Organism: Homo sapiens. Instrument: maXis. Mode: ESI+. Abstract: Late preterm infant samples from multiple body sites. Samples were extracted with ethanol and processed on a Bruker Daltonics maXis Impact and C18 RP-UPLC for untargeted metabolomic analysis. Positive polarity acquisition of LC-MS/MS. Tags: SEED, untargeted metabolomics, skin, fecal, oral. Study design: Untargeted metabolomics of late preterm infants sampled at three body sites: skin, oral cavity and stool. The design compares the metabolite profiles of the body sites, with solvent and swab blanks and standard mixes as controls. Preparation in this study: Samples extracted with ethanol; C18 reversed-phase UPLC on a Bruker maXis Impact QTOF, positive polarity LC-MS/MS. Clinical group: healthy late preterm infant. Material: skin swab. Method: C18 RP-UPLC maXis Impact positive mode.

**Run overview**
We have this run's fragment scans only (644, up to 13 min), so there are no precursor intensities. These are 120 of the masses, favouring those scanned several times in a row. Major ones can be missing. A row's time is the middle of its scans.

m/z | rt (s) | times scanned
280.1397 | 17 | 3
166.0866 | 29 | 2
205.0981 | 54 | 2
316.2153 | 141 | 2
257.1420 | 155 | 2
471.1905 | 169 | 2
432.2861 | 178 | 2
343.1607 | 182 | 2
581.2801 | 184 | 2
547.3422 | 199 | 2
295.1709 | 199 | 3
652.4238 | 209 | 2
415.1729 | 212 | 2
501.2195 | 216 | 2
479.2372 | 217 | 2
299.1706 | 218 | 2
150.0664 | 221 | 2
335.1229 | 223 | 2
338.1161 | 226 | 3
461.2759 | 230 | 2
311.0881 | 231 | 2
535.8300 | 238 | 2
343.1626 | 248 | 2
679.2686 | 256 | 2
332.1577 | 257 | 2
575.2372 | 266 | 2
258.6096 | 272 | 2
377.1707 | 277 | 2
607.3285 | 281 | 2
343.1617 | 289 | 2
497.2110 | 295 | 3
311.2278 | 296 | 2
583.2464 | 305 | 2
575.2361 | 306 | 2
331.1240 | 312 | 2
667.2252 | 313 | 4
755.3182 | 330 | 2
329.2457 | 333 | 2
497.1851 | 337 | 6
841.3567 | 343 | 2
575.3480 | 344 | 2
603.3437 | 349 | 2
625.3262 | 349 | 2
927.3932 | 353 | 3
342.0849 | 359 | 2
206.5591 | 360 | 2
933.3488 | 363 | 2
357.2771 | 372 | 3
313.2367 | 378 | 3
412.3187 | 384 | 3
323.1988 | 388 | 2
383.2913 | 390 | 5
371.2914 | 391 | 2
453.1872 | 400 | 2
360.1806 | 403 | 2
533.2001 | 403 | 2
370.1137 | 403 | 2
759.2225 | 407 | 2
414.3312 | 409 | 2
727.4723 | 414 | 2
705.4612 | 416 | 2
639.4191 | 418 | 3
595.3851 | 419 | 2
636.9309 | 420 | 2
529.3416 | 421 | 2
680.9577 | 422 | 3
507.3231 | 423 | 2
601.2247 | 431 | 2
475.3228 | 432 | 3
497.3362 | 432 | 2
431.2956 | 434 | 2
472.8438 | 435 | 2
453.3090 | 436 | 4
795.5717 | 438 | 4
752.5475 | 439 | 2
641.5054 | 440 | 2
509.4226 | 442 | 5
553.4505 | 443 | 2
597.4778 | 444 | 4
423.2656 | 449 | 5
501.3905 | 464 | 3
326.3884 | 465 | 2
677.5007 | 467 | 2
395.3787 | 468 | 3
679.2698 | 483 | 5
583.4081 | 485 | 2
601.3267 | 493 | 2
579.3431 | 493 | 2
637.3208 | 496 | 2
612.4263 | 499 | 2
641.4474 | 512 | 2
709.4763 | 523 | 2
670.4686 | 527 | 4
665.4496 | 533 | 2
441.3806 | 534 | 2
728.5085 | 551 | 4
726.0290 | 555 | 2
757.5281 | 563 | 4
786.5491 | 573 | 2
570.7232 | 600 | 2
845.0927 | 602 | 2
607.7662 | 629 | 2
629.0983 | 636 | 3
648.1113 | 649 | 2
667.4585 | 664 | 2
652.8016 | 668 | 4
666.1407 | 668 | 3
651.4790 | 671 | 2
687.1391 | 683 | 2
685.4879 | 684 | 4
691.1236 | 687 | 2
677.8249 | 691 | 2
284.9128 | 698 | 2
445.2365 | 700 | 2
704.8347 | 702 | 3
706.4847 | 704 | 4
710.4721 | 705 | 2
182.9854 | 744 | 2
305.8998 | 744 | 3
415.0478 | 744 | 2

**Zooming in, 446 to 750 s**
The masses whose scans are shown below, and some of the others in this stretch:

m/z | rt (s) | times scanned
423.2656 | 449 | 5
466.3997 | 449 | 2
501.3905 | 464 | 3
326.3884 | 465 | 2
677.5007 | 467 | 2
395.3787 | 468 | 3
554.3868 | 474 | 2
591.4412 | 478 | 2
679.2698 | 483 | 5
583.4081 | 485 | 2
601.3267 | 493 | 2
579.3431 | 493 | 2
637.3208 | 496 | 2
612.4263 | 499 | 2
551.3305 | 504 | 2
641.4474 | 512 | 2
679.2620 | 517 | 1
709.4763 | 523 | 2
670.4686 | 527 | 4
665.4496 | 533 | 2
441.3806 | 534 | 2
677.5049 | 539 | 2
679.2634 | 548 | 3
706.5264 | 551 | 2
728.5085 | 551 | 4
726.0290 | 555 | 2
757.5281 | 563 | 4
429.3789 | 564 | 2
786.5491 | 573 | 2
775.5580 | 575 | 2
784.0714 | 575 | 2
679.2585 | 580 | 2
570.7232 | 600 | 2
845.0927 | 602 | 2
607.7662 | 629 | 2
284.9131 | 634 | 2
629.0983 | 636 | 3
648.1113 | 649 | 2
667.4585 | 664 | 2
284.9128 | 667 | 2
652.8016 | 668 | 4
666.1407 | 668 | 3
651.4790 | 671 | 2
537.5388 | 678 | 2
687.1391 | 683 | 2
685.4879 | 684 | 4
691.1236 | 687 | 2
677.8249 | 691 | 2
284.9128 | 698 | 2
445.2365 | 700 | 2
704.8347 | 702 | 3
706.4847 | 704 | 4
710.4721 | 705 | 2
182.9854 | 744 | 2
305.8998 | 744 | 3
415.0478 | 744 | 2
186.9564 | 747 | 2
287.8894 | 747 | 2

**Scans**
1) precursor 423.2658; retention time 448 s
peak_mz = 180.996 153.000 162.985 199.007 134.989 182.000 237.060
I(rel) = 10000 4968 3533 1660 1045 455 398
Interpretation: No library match. Ranked ion formulas (unconfirmed): C23H39N2O3S+, score 0.11.

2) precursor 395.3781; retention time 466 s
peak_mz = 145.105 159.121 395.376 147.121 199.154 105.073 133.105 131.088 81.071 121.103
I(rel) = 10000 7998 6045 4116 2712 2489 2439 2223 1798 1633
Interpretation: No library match. Formula: undetermined. Small ions: 81.071 C6H9+.

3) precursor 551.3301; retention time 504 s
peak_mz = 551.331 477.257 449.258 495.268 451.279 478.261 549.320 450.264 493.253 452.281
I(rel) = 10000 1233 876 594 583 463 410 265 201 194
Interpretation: Best ion formula, uncertain: C33H44FN2O4+. A better scan would help confirm this. (p = 0.70).
Fragment ions: 477.257 C29H34FN2O3+; 493.253 C29H34FN2O4+; 495.268 C29H36FN2O4+; 551.331 C33H44FN2O4+ (precursor)
Chance of each structure for C33H43FN2O4 [M+H]+: Cc1nc2c(cc(C3CCC(C)(C)CC3)n2C)c(-c2cc(F)c3c(c2C)CCCO3)c1C(OC(C)(C)C)C(=O)O (27%); something else (73%)

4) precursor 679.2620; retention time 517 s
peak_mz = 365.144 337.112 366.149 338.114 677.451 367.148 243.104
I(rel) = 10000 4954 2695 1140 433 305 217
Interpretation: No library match. Ranked ion formulas (unconfirmed): C33H43O15+, score 0.41.

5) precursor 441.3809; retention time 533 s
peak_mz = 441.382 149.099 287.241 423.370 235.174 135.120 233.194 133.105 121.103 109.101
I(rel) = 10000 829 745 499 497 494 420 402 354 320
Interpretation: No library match. Formula: undetermined. Mass differences fit H2O to 423.370. Small ions: 121.103 C9H13+.

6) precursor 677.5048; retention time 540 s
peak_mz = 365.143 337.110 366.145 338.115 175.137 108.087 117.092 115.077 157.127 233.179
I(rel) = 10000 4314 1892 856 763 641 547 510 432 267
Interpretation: Tentatively CC(C)CCCCCCCCCCCC(=O)OC(CCCCCCCCCCCC(C)C)CC(=O)NCC(=O)NC(CO)C(=O)O or a related isomer (C37H70N2O7, [M+Na]+). A better scan would help confirm this. (p = 0.51).
Fragment ions: 117.092 C6H13O2+

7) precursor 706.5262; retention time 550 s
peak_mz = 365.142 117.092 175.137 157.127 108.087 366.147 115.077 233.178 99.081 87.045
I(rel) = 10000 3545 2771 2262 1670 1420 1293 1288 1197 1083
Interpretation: Best ion formula, uncertain: C41H73NO6P+. This ion alone may not settle the call.

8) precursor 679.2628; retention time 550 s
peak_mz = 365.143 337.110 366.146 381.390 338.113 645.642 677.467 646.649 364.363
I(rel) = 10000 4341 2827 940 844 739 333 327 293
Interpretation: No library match. Ranked ion formulas (unconfirmed): C33H43O15+, score 0.38.

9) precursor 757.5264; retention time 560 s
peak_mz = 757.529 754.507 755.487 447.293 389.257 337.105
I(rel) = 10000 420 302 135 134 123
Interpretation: Best ion formula, uncertain: C42H75N2NaO6P+. This ion alone may not settle the call.

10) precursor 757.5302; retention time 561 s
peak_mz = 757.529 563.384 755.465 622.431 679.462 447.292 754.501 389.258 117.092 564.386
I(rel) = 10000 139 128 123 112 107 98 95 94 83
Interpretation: Best ion formula, uncertain: C42H75N2NaO6P+. This ion alone may not settle the call. (p = 0.84).
Fragment ions: 117.092 C6H13O2+; 447.292 C20H45N2NaO5P+; 564.386 C32H55NO5P+; 757.529 C42H75N2NaO6P+ (precursor)

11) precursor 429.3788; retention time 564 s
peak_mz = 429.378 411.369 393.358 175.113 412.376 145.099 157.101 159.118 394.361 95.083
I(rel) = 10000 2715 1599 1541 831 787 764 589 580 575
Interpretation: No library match. Ranked ion formulas (unconfirmed): C23H49N4O3+, score 0.11. Mass differences fit H2O to 411.369, 2 H2O to 393.358.

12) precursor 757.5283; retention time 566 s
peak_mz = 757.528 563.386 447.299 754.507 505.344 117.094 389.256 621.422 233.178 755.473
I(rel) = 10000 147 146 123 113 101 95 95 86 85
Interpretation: Best ion formula, uncertain: C42H75N2NaO6P+. This ion alone may not settle the call. (p = 0.86)

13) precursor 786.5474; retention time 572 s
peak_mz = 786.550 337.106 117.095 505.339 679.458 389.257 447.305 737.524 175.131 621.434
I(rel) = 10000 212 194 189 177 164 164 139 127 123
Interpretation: Best ion formula, uncertain: C44H78NNaO7P+. This ion alone may not settle the call.

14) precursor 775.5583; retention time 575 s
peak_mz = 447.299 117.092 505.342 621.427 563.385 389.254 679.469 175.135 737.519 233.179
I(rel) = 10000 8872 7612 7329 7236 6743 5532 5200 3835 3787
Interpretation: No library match. Formula: undetermined.

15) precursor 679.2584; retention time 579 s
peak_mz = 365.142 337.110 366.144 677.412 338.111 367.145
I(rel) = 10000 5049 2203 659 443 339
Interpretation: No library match. Ranked ion formulas (unconfirmed): C33H43O15+, score 0.26.

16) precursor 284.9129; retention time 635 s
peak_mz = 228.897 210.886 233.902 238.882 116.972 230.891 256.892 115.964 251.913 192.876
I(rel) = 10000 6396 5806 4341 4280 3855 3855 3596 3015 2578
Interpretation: Likely inorganic or metal-containing ion. (p = 0.80)

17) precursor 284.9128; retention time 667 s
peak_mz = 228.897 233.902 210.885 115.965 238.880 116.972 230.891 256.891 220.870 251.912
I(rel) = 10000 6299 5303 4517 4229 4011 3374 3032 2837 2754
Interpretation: Likely inorganic or metal-containing ion. (p = 0.80)

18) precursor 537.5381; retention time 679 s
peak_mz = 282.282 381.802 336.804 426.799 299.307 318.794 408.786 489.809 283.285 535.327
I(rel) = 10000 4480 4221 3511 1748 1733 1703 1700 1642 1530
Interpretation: Tentatively N-[2-(hexadecanoylamino)ethyl]hexadecanamide, CCCCCCCCCCCCCCCC(=O)NCCNC(=O)CCCCCCCCCCCCCCC or a related isomer (C34H68N2O2, [M+H]+). Much of the strong signal is not assigned to this ion.

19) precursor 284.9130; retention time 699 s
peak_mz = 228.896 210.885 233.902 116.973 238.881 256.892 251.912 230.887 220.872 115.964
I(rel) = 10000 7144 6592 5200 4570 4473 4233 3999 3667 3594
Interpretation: Likely inorganic or metal-containing ion. (p = 0.80)

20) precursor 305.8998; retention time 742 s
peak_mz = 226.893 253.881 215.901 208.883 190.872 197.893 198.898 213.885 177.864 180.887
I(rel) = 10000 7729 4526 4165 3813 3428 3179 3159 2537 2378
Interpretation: Likely inorganic or metal-containing ion. (p = 0.80)

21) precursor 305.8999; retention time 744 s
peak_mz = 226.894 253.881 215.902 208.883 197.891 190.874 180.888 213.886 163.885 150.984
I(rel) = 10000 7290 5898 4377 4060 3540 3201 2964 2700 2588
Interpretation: Likely inorganic or metal-containing ion. (p = 0.80)

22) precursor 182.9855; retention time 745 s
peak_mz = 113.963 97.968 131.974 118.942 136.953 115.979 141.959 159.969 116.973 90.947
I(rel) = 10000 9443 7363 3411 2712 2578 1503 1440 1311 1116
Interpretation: Likely inorganic or metal-containing ion. (p = 0.80)

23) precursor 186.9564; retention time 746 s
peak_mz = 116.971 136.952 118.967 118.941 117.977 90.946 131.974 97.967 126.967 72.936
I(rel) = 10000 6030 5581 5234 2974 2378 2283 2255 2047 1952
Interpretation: Likely inorganic or metal-containing ion. (p = 0.80)

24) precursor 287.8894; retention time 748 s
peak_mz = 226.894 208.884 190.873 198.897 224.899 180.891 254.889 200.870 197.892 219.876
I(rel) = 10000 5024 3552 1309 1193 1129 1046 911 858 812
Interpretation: Likely inorganic or metal-containing ion. (p = 0.80)

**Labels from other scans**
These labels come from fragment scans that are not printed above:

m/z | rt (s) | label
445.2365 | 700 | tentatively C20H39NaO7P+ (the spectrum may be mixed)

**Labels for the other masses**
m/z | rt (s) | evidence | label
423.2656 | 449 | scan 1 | not assigned
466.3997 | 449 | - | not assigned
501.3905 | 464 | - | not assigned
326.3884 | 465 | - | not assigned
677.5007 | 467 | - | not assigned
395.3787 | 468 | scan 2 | not assigned
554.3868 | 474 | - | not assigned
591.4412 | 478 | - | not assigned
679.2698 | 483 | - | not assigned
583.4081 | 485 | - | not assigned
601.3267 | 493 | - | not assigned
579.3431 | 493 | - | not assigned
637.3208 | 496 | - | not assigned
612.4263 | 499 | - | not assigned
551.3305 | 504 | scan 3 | tentatively C33H44FN2O4+
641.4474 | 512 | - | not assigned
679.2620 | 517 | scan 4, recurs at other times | not assigned (perhaps background, or a peak's tail)
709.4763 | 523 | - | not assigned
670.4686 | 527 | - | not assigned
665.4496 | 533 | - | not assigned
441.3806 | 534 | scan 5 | not assigned
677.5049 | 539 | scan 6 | tentatively CC(C)CCCCCCCCCCCC(=O)OC(CCCCCCCCCCCC(C)C)CC(=O)NCC(=O)NC(CO)C(=O)O or an isomer, C37H70N2O7 [M+Na]+
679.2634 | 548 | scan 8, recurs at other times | not assigned (perhaps background, or a peak's tail)
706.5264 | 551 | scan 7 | tentatively C41H73NO6P+
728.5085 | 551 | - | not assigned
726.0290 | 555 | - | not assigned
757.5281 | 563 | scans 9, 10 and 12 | tentatively C42H75N2NaO6P+
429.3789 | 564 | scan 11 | not assigned
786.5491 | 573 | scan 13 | tentatively C44H78NNaO7P+
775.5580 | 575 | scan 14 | not assigned
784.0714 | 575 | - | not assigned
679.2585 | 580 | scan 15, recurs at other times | not assigned (perhaps background, or a peak's tail)
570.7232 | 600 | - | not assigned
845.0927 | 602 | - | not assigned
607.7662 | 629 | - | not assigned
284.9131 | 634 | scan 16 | probably an inorganic or metal-containing ion
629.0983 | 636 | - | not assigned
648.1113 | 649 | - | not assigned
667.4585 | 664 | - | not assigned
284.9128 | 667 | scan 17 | probably an inorganic or metal-containing ion
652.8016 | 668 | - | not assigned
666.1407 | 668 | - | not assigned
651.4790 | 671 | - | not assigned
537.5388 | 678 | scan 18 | tentatively N-[2-(hexadecanoylamino)ethyl]hexadecanamide or an isomer, C34H68N2O2 [M+H]+ (the spectrum may be mixed), usually a lab contaminant
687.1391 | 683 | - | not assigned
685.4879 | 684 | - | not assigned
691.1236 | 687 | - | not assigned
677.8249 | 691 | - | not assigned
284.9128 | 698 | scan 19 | probably an inorganic or metal-containing ion
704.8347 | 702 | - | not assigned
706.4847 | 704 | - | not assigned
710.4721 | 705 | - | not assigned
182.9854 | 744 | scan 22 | probably an inorganic or metal-containing ion
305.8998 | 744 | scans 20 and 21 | probably an inorganic or metal-containing ion
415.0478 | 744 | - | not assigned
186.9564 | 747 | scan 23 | probably an inorganic or metal-containing ion
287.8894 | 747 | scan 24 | probably an inorganic or metal-containing ion